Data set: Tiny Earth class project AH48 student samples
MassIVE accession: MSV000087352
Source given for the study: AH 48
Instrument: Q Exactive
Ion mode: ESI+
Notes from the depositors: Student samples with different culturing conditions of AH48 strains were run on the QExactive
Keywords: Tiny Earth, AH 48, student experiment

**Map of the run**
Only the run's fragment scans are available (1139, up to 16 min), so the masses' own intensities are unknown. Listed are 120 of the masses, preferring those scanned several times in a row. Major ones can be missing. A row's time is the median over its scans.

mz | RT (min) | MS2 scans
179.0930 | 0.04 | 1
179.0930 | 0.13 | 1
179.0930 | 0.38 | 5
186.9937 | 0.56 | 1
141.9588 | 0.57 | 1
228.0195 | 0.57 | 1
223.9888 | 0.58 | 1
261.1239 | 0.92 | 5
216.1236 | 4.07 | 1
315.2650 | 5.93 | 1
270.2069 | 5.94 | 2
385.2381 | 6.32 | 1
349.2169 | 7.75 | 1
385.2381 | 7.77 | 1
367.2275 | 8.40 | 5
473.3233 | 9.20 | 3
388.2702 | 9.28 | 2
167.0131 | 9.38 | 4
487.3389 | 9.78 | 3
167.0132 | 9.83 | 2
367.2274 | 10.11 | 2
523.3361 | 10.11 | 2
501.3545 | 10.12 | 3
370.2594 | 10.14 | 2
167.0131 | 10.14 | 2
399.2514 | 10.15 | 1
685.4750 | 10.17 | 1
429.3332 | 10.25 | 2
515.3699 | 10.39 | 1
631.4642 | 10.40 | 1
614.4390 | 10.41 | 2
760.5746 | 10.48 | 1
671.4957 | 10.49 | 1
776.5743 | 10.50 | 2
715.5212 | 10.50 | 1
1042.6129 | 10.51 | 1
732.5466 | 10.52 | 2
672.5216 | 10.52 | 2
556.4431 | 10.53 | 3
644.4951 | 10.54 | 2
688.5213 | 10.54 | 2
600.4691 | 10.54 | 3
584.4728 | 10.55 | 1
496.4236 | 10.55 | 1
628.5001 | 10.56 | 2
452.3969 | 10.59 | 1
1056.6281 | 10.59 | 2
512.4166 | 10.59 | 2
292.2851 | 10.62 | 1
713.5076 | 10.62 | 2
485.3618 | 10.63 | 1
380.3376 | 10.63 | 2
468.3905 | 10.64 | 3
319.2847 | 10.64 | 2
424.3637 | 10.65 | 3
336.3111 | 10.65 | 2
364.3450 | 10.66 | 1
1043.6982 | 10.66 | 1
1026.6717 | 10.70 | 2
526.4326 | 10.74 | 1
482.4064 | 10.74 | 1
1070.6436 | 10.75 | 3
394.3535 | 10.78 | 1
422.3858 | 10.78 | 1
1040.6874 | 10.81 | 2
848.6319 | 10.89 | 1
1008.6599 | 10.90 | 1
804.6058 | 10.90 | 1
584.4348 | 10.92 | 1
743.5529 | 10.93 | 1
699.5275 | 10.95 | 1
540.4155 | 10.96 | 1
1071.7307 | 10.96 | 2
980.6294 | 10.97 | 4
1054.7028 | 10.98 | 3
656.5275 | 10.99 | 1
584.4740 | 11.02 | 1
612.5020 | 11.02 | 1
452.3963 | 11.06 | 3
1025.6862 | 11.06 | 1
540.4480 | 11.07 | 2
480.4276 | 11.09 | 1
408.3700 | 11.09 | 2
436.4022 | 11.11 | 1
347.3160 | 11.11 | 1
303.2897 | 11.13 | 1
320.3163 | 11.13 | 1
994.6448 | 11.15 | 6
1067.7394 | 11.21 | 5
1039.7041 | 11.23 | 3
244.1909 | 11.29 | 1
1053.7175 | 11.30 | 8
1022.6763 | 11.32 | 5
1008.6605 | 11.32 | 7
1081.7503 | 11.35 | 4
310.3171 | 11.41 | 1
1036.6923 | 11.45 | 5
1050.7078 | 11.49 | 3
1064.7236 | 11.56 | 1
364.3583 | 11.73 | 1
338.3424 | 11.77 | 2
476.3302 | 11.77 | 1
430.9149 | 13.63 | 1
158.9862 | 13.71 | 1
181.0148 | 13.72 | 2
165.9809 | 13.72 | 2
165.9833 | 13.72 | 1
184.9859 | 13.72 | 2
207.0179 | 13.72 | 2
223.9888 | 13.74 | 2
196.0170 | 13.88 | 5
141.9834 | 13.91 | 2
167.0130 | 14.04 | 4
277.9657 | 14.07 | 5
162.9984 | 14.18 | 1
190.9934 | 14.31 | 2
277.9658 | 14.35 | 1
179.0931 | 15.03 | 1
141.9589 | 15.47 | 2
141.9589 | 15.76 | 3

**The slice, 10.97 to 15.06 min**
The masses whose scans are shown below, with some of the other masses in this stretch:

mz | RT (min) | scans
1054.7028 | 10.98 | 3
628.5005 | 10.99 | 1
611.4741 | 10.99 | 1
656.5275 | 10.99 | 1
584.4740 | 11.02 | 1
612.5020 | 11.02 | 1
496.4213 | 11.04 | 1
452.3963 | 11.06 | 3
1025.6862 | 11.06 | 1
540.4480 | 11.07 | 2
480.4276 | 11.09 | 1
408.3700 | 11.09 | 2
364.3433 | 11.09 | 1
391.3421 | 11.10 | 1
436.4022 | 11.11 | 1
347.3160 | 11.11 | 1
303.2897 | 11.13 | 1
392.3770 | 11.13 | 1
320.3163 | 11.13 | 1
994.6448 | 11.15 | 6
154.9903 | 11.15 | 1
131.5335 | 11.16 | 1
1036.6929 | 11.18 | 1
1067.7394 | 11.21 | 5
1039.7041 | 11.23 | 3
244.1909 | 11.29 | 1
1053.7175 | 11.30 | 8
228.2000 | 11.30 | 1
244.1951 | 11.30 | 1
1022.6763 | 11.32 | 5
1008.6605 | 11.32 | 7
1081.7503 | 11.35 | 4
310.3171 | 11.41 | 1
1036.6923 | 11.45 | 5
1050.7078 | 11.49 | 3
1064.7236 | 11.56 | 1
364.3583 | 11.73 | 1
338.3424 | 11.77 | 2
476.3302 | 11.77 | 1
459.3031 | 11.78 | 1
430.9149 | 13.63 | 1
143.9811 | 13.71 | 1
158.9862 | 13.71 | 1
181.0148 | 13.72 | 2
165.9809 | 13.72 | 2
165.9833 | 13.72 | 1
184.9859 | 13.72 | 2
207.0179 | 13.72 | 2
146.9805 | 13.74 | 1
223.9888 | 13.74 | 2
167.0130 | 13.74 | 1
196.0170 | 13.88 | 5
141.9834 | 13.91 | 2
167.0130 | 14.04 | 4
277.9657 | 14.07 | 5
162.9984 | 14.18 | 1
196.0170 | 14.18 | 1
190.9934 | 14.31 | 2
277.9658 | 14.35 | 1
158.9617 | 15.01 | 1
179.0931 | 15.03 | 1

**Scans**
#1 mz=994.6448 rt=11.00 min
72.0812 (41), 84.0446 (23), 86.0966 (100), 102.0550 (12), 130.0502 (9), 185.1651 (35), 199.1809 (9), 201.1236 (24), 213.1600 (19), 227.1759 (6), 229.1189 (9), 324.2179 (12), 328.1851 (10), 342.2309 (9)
Tentatively CC(C)CCCCCCCC1CC(=O)NC(CCC(=O)O)C(=O)NC(CC(C)C)C(=O)NC(CC(C)C)C(=O)NC(C(C)C)C(=O)NC(CC(=O)O)C(=O)NC(CC(C)C)C(=O)NC(C(C)C)C(=O)O1 or a related isomer (C50H87N7O13, [M+H]+). (p = 0.53). Class: Peptidomimetics.
Chance of each structure for C50H87N7O13 [M+H]+: CC(C)CCCCCCCC1CC(=O)NC(CCC(=O)O)C(=O)NC(CC(C)C)C(=O)NC(CC(C)C)C(=O)NC(C(C)C)C(=O)NC(CC(=O)O)C(=O)NC(CC(C)C)C(=O)NC(C(C)C)C(=O)O1 (0.26); CCC(C)CCCCCCC1CC(=O)NC(CCC(=O)O)C(=O)NC(CC(C)C)C(=O)NC(CC(C)C)C(=O)NC(C(C)C)C(=O)NC(CC(=O)O)C(=O)NC(CC(C)C)C(=O)NC(C(C)C)C(=O)O1 (0.04); not listed (0.70)
Assigned peaks: 72.0812: C4H10N+; 84.0446: C4H6NO+; 86.0966: C5H12N+; 102.0550: C4H8NO2+; 130.0502: C5H8NO3+; 185.1651: C10H21N2O+; 199.1809: C11H23N2O+; 201.1236: C9H17N2O3+; 213.1600: C11H21N2O2+; 227.1759: C12H23N2O2+

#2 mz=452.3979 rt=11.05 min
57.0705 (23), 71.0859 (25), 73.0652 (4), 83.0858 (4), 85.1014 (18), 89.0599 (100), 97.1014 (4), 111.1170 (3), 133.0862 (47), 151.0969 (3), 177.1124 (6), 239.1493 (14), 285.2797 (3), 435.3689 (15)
Ion C24H54NO6+, likely [M+NH4]+ of C24H50O6; structure open. (p = 0.91). Class: Organooxygen compounds. This scan alone may not settle the call.
Chance of each structure for C24H50O6 [M+NH4]+: CCCCCCCCCCCCCCOCCOCCOCCOCCOCCO (0.49); not listed (0.51)
Assigned peaks: 57.0705: C4H9+; 71.0859: C5H11+; 73.0652: C4H9O+; 85.1014: C6H13+; 97.1014: C7H13+; 239.1493: C10H23O6+; 435.3689: C24H51O6+ (NH3 lost)

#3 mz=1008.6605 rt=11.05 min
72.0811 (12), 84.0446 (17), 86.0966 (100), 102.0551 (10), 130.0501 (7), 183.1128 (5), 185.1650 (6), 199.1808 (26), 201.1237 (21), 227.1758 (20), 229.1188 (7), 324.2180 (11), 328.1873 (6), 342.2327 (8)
Ion C51H90N7O13+, likely [M+H]+ of C51H89N7O13; structure open. (p = 0.98). Class: Peptidomimetics.
Assigned peaks: 72.0811: C4H10N+; 84.0446: C4H6NO+; 86.0966: C5H12N+; 102.0551: C4H8NO2+; 130.0501: C5H8NO3+; 183.1128: C9H15N2O2+; 185.1650: C10H21N2O+; 199.1808: C11H23N2O+; 201.1237: C9H17N2O3+; 227.1758: C12H23N2O2+; 229.1188: C10H17N2O4+

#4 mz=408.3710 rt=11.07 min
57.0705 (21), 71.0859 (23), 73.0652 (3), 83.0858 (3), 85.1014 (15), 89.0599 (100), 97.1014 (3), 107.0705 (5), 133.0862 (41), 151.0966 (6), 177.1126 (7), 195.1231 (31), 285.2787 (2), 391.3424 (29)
Tentatively 2-[2-[2-(2-tetradecoxyethoxy)ethoxy]ethoxy]ethanol, CCCCCCCCCCCCCCOCCOCCOCCOCCO or a related isomer (C22H46O5, [M+NH4]+). (p = 0.69). Class: Organooxygen compounds.
Assigned peaks: 57.0705: C4H9+; 71.0859: C5H11+; 85.1014: C6H13+; 107.0705: C4H11O3+; 151.0966: C6H15O4+; 195.1231: C8H19O5+; 391.3424: C22H47O5+ (NH3 lost)

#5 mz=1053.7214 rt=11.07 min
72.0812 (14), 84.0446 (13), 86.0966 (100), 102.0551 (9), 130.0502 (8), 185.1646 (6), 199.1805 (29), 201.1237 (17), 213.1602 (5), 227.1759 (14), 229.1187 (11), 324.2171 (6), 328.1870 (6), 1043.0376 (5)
Tentatively COC(=O)CC1NC(=O)C(C(C)C)NC(=O)C(CC(C)C)NC(=O)C(CC(C)C)NC(=O)C(CCC(=O)O)NC(=O)CC(CCCCCCCCC(C)C)OC(=O)C(CC(C)C)NC(=O)C(CC(C)C)NC1=O or a related isomer (C53H93N7O13, [M+NH4]+). (p = 0.52). Class: Peptidomimetics.
Assigned peaks: 72.0812: C4H10N+; 84.0446: C4H6NO+; 86.0966: C5H12N+; 102.0551: C4H8NO2+; 130.0502: C5H8NO3+; 185.1646: C10H21N2O+; 199.1805: C11H23N2O+; 201.1237: C9H17N2O3+; 213.1602: C11H21N2O2+; 227.1759: C12H23N2O2+; 229.1187: C10H17N2O4+; 324.2171: C18H30NO4+; 328.1870: C15H26N3O5+

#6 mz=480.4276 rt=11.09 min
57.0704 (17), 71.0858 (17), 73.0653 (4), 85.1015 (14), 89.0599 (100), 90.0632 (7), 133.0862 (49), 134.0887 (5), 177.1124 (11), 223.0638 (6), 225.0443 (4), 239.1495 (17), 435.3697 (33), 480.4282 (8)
Ion C26H58NO6+, likely [M+NH4]+ of C26H54O6; structure open. (p = 0.89). Class: Organooxygen compounds.
Chance of each structure for C26H54O6 [M+NH4]+: 2-[2-[2-[2-(2-hexadecoxyethoxy)ethoxy]ethoxy]ethoxy]ethanol, CCCCCCCCCCCCCCCCOCCOCCOCCOCCOCCO (0.46); not listed (0.54)
Assigned peaks: 57.0704: C4H9+; 71.0858: C5H11+; 73.0653: C4H9O+; 85.1015: C6H13+; 239.1495: C10H23O6+; 435.3697: C24H51O6+ (C2H7N lost); 480.4282: C26H58NO6+ precursor

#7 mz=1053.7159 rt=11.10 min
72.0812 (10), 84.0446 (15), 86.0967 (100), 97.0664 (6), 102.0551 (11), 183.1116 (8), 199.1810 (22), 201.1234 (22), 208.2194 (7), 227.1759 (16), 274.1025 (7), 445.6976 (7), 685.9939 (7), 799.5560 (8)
Tentatively CCCCCCCCCCCCC1CC(=O)NC(CCC(=O)O)C(=O)NC(CC(C)C)C(=O)NC(CC(C)C)C(=O)NC(C(C)C)C(=O)NC(CC(=O)O)C(=O)NC(CC(C)C)C(=O)NC(CC(C)C)C(=O)O1 or a related isomer (C53H93N7O13, [M+NH4]+). (p = 0.52). Class: Peptidomimetics. This scan alone may not settle the call.
Chance of each structure for C53H93N7O13 [M+NH4]+: CCCCCCCCCCCCC1CC(=O)NC(CCC(=O)O)C(=O)NC(CC(C)C)C(=O)NC(CC(C)C)C(=O)NC(C(C)C)C(=O)NC(CC(=O)O)C(=O)NC(CC(C)C)C(=O)NC(CC(C)C)C(=O)O1 (0.05); Surfactin C, CC(C)CCCCCCCCCC1CC(O)=NC(CCC(=O)O)C(O)=NC(CC(C)C)C(O)=NC(CC(C)C)C(O)=NC(C(C)C)C(O)=NC(CC(=O)O)C(O)=NC(CC(C)C)C(O)=NC(CC(C)C)C(=O)O1 (0.05); not listed (0.90)
Assigned peaks: 72.0812: C4H10N+; 84.0446: C4H6NO+; 86.0967: C5H12N+; 102.0551: C4H8NO2+; 199.1810: C11H23N2O+; 201.1234: C9H17N2O3+; 227.1759: C12H23N2O2+

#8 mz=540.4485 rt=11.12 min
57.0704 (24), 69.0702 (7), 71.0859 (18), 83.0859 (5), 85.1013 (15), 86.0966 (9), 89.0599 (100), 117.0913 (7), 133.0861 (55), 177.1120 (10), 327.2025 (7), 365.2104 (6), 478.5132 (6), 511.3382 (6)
Ion C28H62NO8+, likely [M+NH4]+ of C28H58O8; structure open. (p = 0.95). Class: Organooxygen compounds.
Chance of each structure for C28H58O8 [M+NH4]+: CCCCCCCCCCCCCCOCCOCCOCCOCCOCCOCCOCCO (0.48); not listed (0.52)
Assigned peaks: 57.0704: C4H9+; 69.0702: C5H9+; 71.0859: C5H11+; 83.0859: C6H11+; 85.1013: C6H13+; 117.0913: C6H13O2+; 327.2025: C14H31O8+

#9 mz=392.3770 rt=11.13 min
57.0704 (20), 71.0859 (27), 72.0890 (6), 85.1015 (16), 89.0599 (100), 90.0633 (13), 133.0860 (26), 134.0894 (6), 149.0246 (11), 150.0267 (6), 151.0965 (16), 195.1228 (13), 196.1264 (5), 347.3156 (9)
No formula scored well. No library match.

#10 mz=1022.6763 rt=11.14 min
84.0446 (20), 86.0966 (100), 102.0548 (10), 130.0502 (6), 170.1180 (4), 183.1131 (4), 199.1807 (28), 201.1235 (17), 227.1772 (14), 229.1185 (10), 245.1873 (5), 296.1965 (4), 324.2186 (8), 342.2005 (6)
The ion is C52H92N7O13+. (p = 1.00). Class: Peptidomimetics.
Assigned peaks: 84.0446: C4H6NO+; 86.0966: C5H12N+; 102.0548: C4H8NO2+; 130.0502: C5H8NO3+; 183.1131: C9H15N2O2+; 199.1807: C11H23N2O+; 201.1235: C9H17N2O3+; 229.1185: C10H17N2O4+; 245.1873: C12H25N2O3+; 296.1965: C15H26N3O3+

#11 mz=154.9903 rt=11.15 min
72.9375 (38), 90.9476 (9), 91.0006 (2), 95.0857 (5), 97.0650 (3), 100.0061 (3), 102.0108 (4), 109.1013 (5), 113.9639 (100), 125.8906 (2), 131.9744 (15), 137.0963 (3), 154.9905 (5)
Likely inorganic or metal-containing ion. (p = 0.80)

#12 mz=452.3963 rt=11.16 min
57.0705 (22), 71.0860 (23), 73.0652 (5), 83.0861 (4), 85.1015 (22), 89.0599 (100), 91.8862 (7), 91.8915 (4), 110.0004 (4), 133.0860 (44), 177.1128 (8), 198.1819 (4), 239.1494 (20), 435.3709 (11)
Tentatively CCCCCCCCCCCCCCOCCOCCOCCOCCOCCO or a related isomer (C24H50O6, [M+NH4]+). (p = 0.54). Class: Organooxygen compounds.
Assigned peaks: 57.0705: C4H9+; 71.0860: C5H11+; 73.0652: C4H9O+; 83.0861: C6H11+; 85.1015: C6H13+; 239.1494: C10H23O6+

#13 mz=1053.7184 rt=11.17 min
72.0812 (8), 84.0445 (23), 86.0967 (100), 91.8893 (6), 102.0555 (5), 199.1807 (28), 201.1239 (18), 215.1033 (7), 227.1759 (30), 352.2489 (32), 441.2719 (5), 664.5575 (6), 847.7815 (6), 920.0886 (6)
Tentatively CCCCCCCCCCCCC1CC(=O)NC(CCC(=O)O)C(=O)NC(CC(C)C)C(=O)NC(CC(C)C)C(=O)NC(C(C)C)C(=O)NC(CC(=O)O)C(=O)NC(CC(C)C)C(=O)NC(CC(C)C)C(=O)O1 or a related isomer (C53H93N7O13, [M+NH4]+). (p = 0.52). Class: Peptidomimetics.
Chance of each structure for C53H93N7O13 [M+NH4]+: CCCCCCCCCCCCC1CC(=O)NC(CCC(=O)O)C(=O)NC(CC(C)C)C(=O)NC(CC(C)C)C(=O)NC(C(C)C)C(=O)NC(CC(=O)O)C(=O)NC(CC(C)C)C(=O)NC(CC(C)C)C(=O)O1 (0.06); Surfactin C, CC(C)CCCCCCCCCC1CC(O)=NC(CCC(=O)O)C(O)=NC(CC(C)C)C(O)=NC(CC(C)C)C(O)=NC(C(C)C)C(O)=NC(CC(=O)O)C(O)=NC(CC(C)C)C(O)=NC(CC(C)C)C(=O)O1 (0.06); not listed (0.88)
Assigned peaks: 72.0812: C4H10N+; 84.0445: C4H6NO+; 86.0967: C5H12N+; 102.0555: C4H8NO2+; 199.1807: C11H23N2O+; 201.1239: C9H17N2O3+; 215.1033: C9H15N2O4+; 227.1759: C12H23N2O2+; 664.5575: C34H74N5O7+

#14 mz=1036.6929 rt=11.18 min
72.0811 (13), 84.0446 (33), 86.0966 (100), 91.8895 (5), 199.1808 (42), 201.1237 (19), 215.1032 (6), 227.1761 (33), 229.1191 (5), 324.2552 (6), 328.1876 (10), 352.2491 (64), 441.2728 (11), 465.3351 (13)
Ion C53H94N7O13+, likely [M+H]+ of C53H93N7O13; structure open. (p = 0.94). Class: Peptidomimetics.
Chance of each structure for C53H93N7O13 [M+H]+: CCCCCCCCCCCCC1CC(=O)NC(CCC(=O)O)C(=O)NC(CC(C)C)C(=O)NC(CC(C)C)C(=O)NC(C(C)C)C(=O)NC(CC(=O)O)C(=O)NC(CC(C)C)C(=O)NC(CC(C)C)C(=O)O1 (0.07); Surfactin C, CC(C)CCCCCCCCCC1CC(O)=NC(CCC(=O)O)C(O)=NC(CC(C)C)C(O)=NC(CC(C)C)C(O)=NC(C(C)C)C(O)=NC(CC(=O)O)C(O)=NC(CC(C)C)C(O)=NC(CC(C)C)C(=O)O1 (0.06); CC(C)CCCCCCCCCCC1OC(=O)C(CC(C)C)NC(=O)C(CC(C)C)NC(=O)C(CC(=O)O)NC(=O)C(C(C)C)NC(=O)C(CC(C)C)NC(=O)C(CC(C)C)NC(=O)C(CCC(=O)O)NC1=O (0.04); not listed (0.83)
Assigned peaks: 72.0811: C4H10N+; 84.0446: C4H6NO+; 86.0966: C5H12N+; 199.1808: C11H23N2O+; 201.1237: C9H17N2O3+; 215.1032: C9H15N2O4+; 227.1761: C12H23N2O2+; 324.2552: C19H34NO3+

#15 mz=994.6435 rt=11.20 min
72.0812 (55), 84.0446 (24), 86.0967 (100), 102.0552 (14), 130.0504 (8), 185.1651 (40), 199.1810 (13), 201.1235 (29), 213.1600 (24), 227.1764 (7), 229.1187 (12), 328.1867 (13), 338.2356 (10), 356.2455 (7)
Tentatively CC(C)CCCCCCCC1CC(=O)NC(CCC(=O)O)C(=O)NC(CC(C)C)C(=O)NC(CC(C)C)C(=O)NC(C(C)C)C(=O)NC(CC(=O)O)C(=O)NC(CC(C)C)C(=O)NC(C(C)C)C(=O)O1 or a related isomer (C50H87N7O13, [M+H]+). (p = 0.53). Class: Peptidomimetics.
Chance of each structure for C50H87N7O13 [M+H]+: CC(C)CCCCCCCC1CC(=O)NC(CCC(=O)O)C(=O)NC(CC(C)C)C(=O)NC(CC(C)C)C(=O)NC(C(C)C)C(=O)NC(CC(=O)O)C(=O)NC(CC(C)C)C(=O)NC(C(C)C)C(=O)O1 (0.26); CCC(C)CCCCCCC1CC(=O)NC(CCC(=O)O)C(=O)NC(CC(C)C)C(=O)NC(CC(C)C)C(=O)NC(C(C)C)C(=O)NC(CC(=O)O)C(=O)NC(CC(C)C)C(=O)NC(C(C)C)C(=O)O1 (0.04); not listed (0.70)
Assigned peaks: 72.0812: C4H10N+; 84.0446: C4H6NO+; 86.0967: C5H12N+; 102.0552: C4H8NO2+; 130.0504: C5H8NO3+; 185.1651: C10H21N2O+; 199.1810: C11H23N2O+; 201.1235: C9H17N2O3+; 213.1600: C11H21N2O2+; 227.1764: C12H23N2O2+; 229.1187: C10H17N2O4+; 328.1867: C15H26N3O5+; 356.2455: C20H30N5O+

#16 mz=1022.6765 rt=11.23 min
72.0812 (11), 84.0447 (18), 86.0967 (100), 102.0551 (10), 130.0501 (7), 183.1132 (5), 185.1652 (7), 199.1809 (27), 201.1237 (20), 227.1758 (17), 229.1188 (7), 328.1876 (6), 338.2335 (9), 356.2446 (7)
The ion is C52H92N7O13+. (p = 1.00). Class: Peptidomimetics.
Assigned peaks: 72.0812: C4H10N+; 84.0447: C4H6NO+; 86.0967: C5H12N+; 102.0551: C4H8NO2+; 130.0501: C5H8NO3+; 183.1132: C9H15N2O2+; 185.1652: C10H21N2O+; 199.1809: C11H23N2O+; 201.1237: C9H17N2O3+; 227.1758: C12H23N2O2+; 229.1188: C10H17N2O4+

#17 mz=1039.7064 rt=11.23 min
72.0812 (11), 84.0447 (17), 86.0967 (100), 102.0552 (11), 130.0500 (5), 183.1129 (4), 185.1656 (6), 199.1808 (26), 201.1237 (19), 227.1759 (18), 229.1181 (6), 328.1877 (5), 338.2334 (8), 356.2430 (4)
[M+NH4]+ of C52H91N7O13: Surfactin B, CC(C)CCCCCCCCC1CC(=O)NC(CCC(=O)O)C(=O)NC(CC(C)C)C(=O)NC(CC(C)C)C(=O)NC(C(C)C)C(=O)NC(CC(=O)O)C(=O)NC(CC(C)C)C(=O)NC(CC(C)C)C(=O)O1, or an isomer much like it. (p = 0.98). Class: Peptidomimetics.
Chance of each structure for C52H91N7O13 [M+NH4]+: Surfactin B, CC(C)CCCCCCCCC1CC(=O)NC(CCC(=O)O)C(=O)NC(CC(C)C)C(=O)NC(CC(C)C)C(=O)NC(C(C)C)C(=O)NC(CC(=O)O)C(=O)NC(CC(C)C)C(=O)NC(CC(C)C)C(=O)O1 (0.17); Surfactin, CCCCCCCCCCCC1CC(=O)NC(CCC(=O)O)C(=O)NC(CC(C)C)C(=O)NC(CC(C)C)C(=O)NC(C(C)C)C(=O)NC(CC(=O)O)C(=O)NC(CC(C)C)C(=O)NC(CC(C)C)C(=O)O1 (0.09); CCC(C)C1NC(=O)C(CC(C)C)NC(=O)C(CC(=O)O)NC(=O)C(C(C)C)NC(=O)C(CC(C)C)NC(=O)C(CC(C)C)NC(=O)C(CCC(=O)O)NC(=O)CC(CCCCCCCCC(C)C)OC1=O (0.06); CCC(C)CCCCCCCC1CC(=O)NC(CCC(=O)O)C(=O)NC(CC(C)C)C(=O)NC(CC(C)C)C(=O)NC(C(C)C)C(=O)NC(CC(=O)O)C(=O)NC(CC(C)C)C(=O)NC(CC(C)C)C(=O)O1 (0.04); not listed (0.64)
Assigned peaks: 72.0812: C4H10N+; 84.0447: C4H6NO+; 86.0967: C5H12N+; 102.0552: C4H8NO2+; 130.0500: C5H8NO3+; 183.1129: C9H15N2O2+; 185.1656: C10H21N2O+; 199.1808: C11H23N2O+; 201.1237: C9H17N2O3+; 227.1759: C12H23N2O2+; 229.1181: C10H17N2O4+; 356.2430: C19H34NO5+

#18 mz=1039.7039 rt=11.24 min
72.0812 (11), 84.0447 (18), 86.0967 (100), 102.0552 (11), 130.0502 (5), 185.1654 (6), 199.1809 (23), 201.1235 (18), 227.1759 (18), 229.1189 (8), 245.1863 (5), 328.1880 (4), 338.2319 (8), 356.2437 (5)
[M+NH4]+ of C52H91N7O13: Surfactin B, CC(C)CCCCCCCCC1CC(=O)NC(CCC(=O)O)C(=O)NC(CC(C)C)C(=O)NC(CC(C)C)C(=O)NC(C(C)C)C(=O)NC(CC(=O)O)C(=O)NC(CC(C)C)C(=O)NC(CC(C)C)C(=O)O1, or an isomer much like it. (p = 0.98). Class: Peptidomimetics.
Chance of each structure for C52H91N7O13 [M+NH4]+: Surfactin B, CC(C)CCCCCCCCC1CC(=O)NC(CCC(=O)O)C(=O)NC(CC(C)C)C(=O)NC(CC(C)C)C(=O)NC(C(C)C)C(=O)NC(CC(=O)O)C(=O)NC(CC(C)C)C(=O)NC(CC(C)C)C(=O)O1 (0.17); Surfactin, CCCCCCCCCCCC1CC(=O)NC(CCC(=O)O)C(=O)NC(CC(C)C)C(=O)NC(CC(C)C)C(=O)NC(C(C)C)C(=O)NC(CC(=O)O)C(=O)NC(CC(C)C)C(=O)NC(CC(C)C)C(=O)O1 (0.09); CCC(C)C1NC(=O)C(CC(C)C)NC(=O)C(CC(=O)O)NC(=O)C(C(C)C)NC(=O)C(CC(C)C)NC(=O)C(CC(C)C)NC(=O)C(CCC(=O)O)NC(=O)CC(CCCCCCCCC(C)C)OC1=O (0.06); CCC(C)CCCCCCCC1CC(=O)NC(CCC(=O)O)C(=O)NC(CC(C)C)C(=O)NC(CC(C)C)C(=O)NC(C(C)C)C(=O)NC(CC(=O)O)C(=O)NC(CC(C)C)C(=O)NC(CC(C)C)C(=O)O1 (0.04); not listed (0.64)
Assigned peaks: 72.0812: C4H10N+; 84.0447: C4H6NO+; 86.0967: C5H12N+; 102.0552: C4H8NO2+; 130.0502: C5H8NO3+; 185.1654: C10H21N2O+; 199.1809: C11H23N2O+; 201.1235: C9H17N2O3+; 227.1759: C12H23N2O2+; 245.1863: C12H25N2O3+

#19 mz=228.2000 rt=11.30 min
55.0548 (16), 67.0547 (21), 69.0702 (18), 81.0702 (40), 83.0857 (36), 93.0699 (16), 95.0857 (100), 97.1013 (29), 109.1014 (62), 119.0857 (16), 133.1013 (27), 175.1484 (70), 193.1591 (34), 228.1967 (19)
No formula scored well. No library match.

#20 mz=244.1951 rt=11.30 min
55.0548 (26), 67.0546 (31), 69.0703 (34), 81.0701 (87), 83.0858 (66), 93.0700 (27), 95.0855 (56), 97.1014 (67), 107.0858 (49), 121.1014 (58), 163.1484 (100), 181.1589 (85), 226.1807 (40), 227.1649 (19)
No formula scored well. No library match.

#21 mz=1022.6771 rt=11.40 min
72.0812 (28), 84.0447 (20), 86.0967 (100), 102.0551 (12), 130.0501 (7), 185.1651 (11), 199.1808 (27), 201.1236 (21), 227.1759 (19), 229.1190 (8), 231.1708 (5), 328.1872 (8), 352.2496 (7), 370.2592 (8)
The ion is C52H92N7O13+. (p = 1.00). Class: Peptidomimetics.
Assigned peaks: 72.0812: C4H10N+; 84.0447: C4H6NO+; 86.0967: C5H12N+; 102.0551: C4H8NO2+; 130.0501: C5H8NO3+; 185.1651: C10H21N2O+; 199.1808: C11H23N2O+; 201.1236: C9H17N2O3+; 227.1759: C12H23N2O2+; 231.1708: C11H23N2O3+

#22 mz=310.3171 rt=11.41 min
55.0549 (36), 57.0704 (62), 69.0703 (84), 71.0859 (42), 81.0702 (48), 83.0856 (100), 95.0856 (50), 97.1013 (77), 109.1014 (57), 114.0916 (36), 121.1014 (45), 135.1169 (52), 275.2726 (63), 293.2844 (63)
No formula scored well. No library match.

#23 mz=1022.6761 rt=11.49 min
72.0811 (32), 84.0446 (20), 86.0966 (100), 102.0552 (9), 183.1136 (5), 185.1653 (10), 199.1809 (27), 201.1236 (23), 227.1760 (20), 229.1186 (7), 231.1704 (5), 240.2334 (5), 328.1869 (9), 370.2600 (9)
The ion is C52H92N7O13+. (p = 1.00). Class: Peptidomimetics.
Assigned peaks: 72.0811: C4H10N+; 84.0446: C4H6NO+; 86.0966: C5H12N+; 102.0552: C4H8NO2+; 183.1136: C9H15N2O2+; 185.1653: C10H21N2O+; 199.1809: C11H23N2O+; 201.1236: C9H17N2O3+; 227.1760: C12H23N2O2+; 229.1186: C10H17N2O4+; 231.1704: C11H23N2O3+; 240.2334: C15H30NO+; 328.1869: C15H26N3O5+

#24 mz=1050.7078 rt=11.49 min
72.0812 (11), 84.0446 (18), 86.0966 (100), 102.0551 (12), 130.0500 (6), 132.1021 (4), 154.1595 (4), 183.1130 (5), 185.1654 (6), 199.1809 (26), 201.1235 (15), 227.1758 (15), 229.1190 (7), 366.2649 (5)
The ion is C54H96N7O13+. (p = 1.00). Class: Peptidomimetics.
Assigned peaks: 72.0812: C4H10N+; 84.0446: C4H6NO+; 86.0966: C5H12N+; 102.0551: C4H8NO2+; 130.0500: C5H8NO3+; 132.1021: C6H14NO2+; 183.1130: C9H15N2O2+; 185.1654: C10H21N2O+; 199.1809: C11H23N2O+; 201.1235: C9H17N2O3+; 227.1758: C12H23N2O2+

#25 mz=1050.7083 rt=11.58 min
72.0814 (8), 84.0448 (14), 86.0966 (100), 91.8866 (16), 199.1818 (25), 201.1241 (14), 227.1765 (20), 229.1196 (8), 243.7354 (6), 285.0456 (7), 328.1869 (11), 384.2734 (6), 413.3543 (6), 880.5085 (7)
Ion C54H96N7O13+, likely [M+H]+ of C54H95N7O13; structure open. (p = 0.91). Class: Peptidomimetics.
Chance of each structure for C54H95N7O13 [M+H]+: Surfactin D, CC(C)CCCCCCCCCCC1CC(=O)NC(CCC(=O)O)C(=O)NC(CC(C)C)C(=O)NC(CC(C)C)C(=O)NC(C(C)C)C(=O)NC(CC(=O)O)C(=O)NC(CC(C)C)C(=O)NC(CC(C)C)C(=O)O1 (0.15); CCCCCCCCCCCCCC1CC(=O)NC(CCC(=O)O)C(=O)NC(CC(C)C)C(=O)NC(CC(C)C)C(=O)NC(C(C)C)C(=O)NC(CC(=O)O)C(=O)NC(CC(C)C)C(=O)NC(CC(C)C)C(=O)O1 (in silico) (0.14); CCC(C)C1NC(=O)C(CC(C)C)NC(=O)C(CC(=O)O)NC(=O)C(C(C)C)NC(=O)C(CC(C)C)NC(=O)C(CC(C)C)NC(=O)C(CCC(=O)O)NC(=O)CC(CCCCCCCCCCC(C)C)OC1=O (in silico) (0.04); not listed (0.67)
Assigned peaks: 72.0814: C4H10N+; 84.0448: C4H6NO+; 86.0966: C5H12N+; 199.1818: C11H23N2O+; 201.1241: C9H17N2O3+; 227.1765: C12H23N2O2+; 328.1869: C15H26N3O5+; 413.3543: C27H45N2O+

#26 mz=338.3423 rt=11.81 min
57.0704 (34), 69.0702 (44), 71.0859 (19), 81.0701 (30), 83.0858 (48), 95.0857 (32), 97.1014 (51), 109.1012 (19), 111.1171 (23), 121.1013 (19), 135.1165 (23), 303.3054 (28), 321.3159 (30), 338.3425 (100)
[M+H]+ of FA 22:1 amide, C22H43NO; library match, given at the level the spectrum supports. Double-bond position and branching are not determined. (fatty acid amide).
Assigned peaks: 57.0704: C4H9+; 69.0702: C5H9+; 71.0859: C5H11+; 81.0701: C6H9+; 83.0858: C6H11+; 95.0857: C7H11+; 97.1014: C7H13+; 109.1012: C8H13+; 111.1171: C8H15+; 121.1013: C9H13+; 135.1165: C10H15+; 303.3054: C22H39+ (H2O + NH3 lost); 321.3159: C22H41O+ (NH3 lost); 338.3425: C22H44NO+ precursor

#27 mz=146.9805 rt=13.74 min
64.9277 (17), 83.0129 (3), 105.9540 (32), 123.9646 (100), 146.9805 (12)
Likely inorganic or metal-containing ion. (p = 0.80)

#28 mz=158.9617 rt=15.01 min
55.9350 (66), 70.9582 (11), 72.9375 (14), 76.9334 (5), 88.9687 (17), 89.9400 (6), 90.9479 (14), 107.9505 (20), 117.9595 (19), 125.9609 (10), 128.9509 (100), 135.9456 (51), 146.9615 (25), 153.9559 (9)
Likely salt cluster ion. (p = 0.80)

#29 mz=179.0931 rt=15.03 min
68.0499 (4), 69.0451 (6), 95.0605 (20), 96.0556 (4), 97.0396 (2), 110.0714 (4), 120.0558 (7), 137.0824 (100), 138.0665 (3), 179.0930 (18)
The ion is C8H11N4O+. (p = 1.00).
Assigned peaks: 68.0499: C4H6N+ (C4H5N3O lost); 69.0451: C3H5N2+ (C5H6N2O lost); 95.0605: C5H7N2+ (C3H4N2O lost); 96.0556: C4H6N3+ (C4H5NO lost); 120.0558: C6H6N3+ (C2H5NO lost); 137.0824: C6H9N4+ (C2H2O lost); 179.0930: C8H11N4O+ precursor

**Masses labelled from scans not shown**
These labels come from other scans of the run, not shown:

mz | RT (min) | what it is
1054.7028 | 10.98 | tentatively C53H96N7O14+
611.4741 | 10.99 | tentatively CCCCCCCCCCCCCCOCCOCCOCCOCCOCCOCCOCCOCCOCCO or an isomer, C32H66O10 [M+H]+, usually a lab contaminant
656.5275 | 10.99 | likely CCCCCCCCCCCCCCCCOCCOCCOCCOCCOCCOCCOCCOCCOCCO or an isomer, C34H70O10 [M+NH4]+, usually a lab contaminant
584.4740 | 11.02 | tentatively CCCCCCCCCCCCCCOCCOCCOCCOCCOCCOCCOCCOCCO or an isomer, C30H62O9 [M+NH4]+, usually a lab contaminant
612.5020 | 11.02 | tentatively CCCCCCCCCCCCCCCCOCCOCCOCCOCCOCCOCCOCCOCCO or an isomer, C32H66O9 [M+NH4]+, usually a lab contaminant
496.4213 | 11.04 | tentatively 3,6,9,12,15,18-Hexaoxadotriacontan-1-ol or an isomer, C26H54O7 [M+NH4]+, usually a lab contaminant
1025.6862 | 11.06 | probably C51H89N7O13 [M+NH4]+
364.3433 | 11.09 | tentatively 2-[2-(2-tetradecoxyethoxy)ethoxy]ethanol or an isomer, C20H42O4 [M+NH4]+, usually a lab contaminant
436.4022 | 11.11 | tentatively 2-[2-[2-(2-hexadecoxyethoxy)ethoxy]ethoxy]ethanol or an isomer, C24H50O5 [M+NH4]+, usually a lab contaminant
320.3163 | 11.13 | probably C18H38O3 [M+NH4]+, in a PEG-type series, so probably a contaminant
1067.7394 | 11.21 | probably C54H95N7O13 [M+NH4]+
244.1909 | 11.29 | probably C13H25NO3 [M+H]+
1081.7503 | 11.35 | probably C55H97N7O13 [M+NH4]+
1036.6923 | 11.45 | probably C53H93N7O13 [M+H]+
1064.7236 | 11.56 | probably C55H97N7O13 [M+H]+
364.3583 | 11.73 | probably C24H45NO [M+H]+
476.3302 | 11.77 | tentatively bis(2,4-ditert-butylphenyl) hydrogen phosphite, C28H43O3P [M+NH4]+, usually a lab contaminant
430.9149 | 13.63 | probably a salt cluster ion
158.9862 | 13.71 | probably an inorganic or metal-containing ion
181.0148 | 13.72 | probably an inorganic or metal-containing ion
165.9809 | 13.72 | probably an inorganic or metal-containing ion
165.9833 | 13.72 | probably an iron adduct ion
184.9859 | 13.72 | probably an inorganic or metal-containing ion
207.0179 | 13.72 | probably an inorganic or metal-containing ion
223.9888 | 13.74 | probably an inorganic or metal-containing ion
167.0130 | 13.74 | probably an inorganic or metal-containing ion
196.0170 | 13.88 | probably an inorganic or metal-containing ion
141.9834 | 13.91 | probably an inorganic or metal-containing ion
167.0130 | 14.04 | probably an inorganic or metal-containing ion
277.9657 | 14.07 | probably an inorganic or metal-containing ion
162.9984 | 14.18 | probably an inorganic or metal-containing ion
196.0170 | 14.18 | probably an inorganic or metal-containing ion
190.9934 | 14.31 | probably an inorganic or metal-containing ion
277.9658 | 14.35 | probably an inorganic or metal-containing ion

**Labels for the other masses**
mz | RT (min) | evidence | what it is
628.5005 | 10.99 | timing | probably [M+NH4]+ of the molecule that gives 611.4741 (tentatively CCCCCCCCCCCCCCOCCOCCOCCOCCOCCOCCOCCOCCOCCO or an isomer), usually a lab contaminant
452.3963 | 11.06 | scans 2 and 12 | tentatively CCCCCCCCCCCCCCOCCOCCOCCOCCOCCO or an isomer, C24H50O6 [M+NH4]+, usually a lab contaminant
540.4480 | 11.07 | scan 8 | probably C28H58O8 [M+NH4]+, in a PEG-type series, so probably a contaminant
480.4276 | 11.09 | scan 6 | probably C26H54O6 [M+NH4]+
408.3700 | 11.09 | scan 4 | tentatively 2-[2-[2-(2-tetradecoxyethoxy)ethoxy]ethoxy]ethanol or an isomer, C22H46O5 [M+NH4]+, usually a lab contaminant
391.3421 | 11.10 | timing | probably [M+H]+ of the molecule that gives 408.3700 (C22H46O5), usually a lab contaminant
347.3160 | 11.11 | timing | probably [M+H]+ of the molecule that gives 364.3433 (tentatively 2-[2-(2-tetradecoxyethoxy)ethoxy]ethanol or an isomer), usually a lab contaminant
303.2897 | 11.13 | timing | probably [M+H]+ of the molecule that gives 320.3163 (C18H38O3), in a PEG-type series, so probably a contaminant
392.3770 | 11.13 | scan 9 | not assigned
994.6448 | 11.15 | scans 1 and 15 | tentatively CC(C)CCCCCCCC1CC(=O)NC(CCC(=O)O)C(=O)NC(CC(C)C)C(=O)NC(CC(C)C)C(=O)NC(C(C)C)C(=O)NC(CC(=O)O)C(=O)NC(CC(C)C)C(=O)NC(C(C)C)C(=O)O1 or an isomer, C50H87N7O13 [M+H]+
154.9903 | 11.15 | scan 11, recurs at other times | probably an inorganic or metal-containing ion (perhaps background, or a peak's tail)
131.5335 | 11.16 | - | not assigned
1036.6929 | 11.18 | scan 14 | probably C53H93N7O13 [M+H]+
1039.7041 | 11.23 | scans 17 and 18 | Surfactin B or an isomer, C52H91N7O13 [M+NH4]+
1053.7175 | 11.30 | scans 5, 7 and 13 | tentatively COC(=O)CC1NC(=O)C(C(C)C)NC(=O)C(CC(C)C)NC(=O)C(CC(C)C)NC(=O)C(CCC(=O)O)NC(=O)CC(CCCCCCCCC(C)C)OC(=O)C(CC(C)C)NC(=O)C(CC(C)C)NC1=O or an isomer, C53H93N7O13 [M+NH4]+
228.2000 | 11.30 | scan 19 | not assigned
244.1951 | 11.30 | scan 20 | not assigned
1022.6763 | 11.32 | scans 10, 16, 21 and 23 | C52H92N7O13+
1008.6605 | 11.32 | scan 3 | probably C51H89N7O13 [M+H]+
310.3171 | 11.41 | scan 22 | not assigned
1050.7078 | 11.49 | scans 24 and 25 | probably C54H95N7O13 [M+H]+
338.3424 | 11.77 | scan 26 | putatively FA 22:1 amide, C22H43NO [M+H]+, usually a lab contaminant
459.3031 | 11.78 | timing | probably [M+H]+ of the molecule that gives 476.3302 (C28H43O3P), usually a lab contaminant
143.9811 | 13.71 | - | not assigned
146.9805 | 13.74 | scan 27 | probably an inorganic or metal-containing ion
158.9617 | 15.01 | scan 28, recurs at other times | probably a salt cluster ion (perhaps background, or a peak's tail)
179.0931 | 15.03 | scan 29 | C8H11N4O+

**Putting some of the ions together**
- At 10.99 min, 2 masses probably come from one molecule, tentatively CCCCCCCCCCCCCCOCCOCCOCCOCCOCCOCCOCCOCCOCCO or an isomer (C32H66O10), usually a lab contaminant: 611.4741 [M+H]+ and 628.5005 [M+NH4]+.
- At 11.09 min, 2 masses probably come from one molecule, tentatively 2-[2-[2-(2-tetradecoxyethoxy)ethoxy]ethoxy]ethanol or an isomer (C22H46O5), usually a lab contaminant: 408.3700 [M+NH4]+ and 391.3421 [M+H]+.
- At 11.09 min, 2 masses probably come from one molecule, tentatively 2-[2-(2-tetradecoxyethoxy)ethoxy]ethanol or an isomer (C20H42O4), usually a lab contaminant: 364.3433 [M+NH4]+ and 347.3160 [M+H]+.
- At 11.13 min, 2 masses probably come from one molecule, C18H38O3, in a PEG-type series, so probably a contaminant: 320.3163 [M+NH4]+ and 303.2897 [M+H]+.
- At 11.77 min, 2 masses probably come from one molecule, tentatively bis(2,4-ditert-butylphenyl) hydrogen phosphite (C28H43O3P), usually a lab contaminant: 476.3302 [M+NH4]+ and 459.3031 [M+H]+.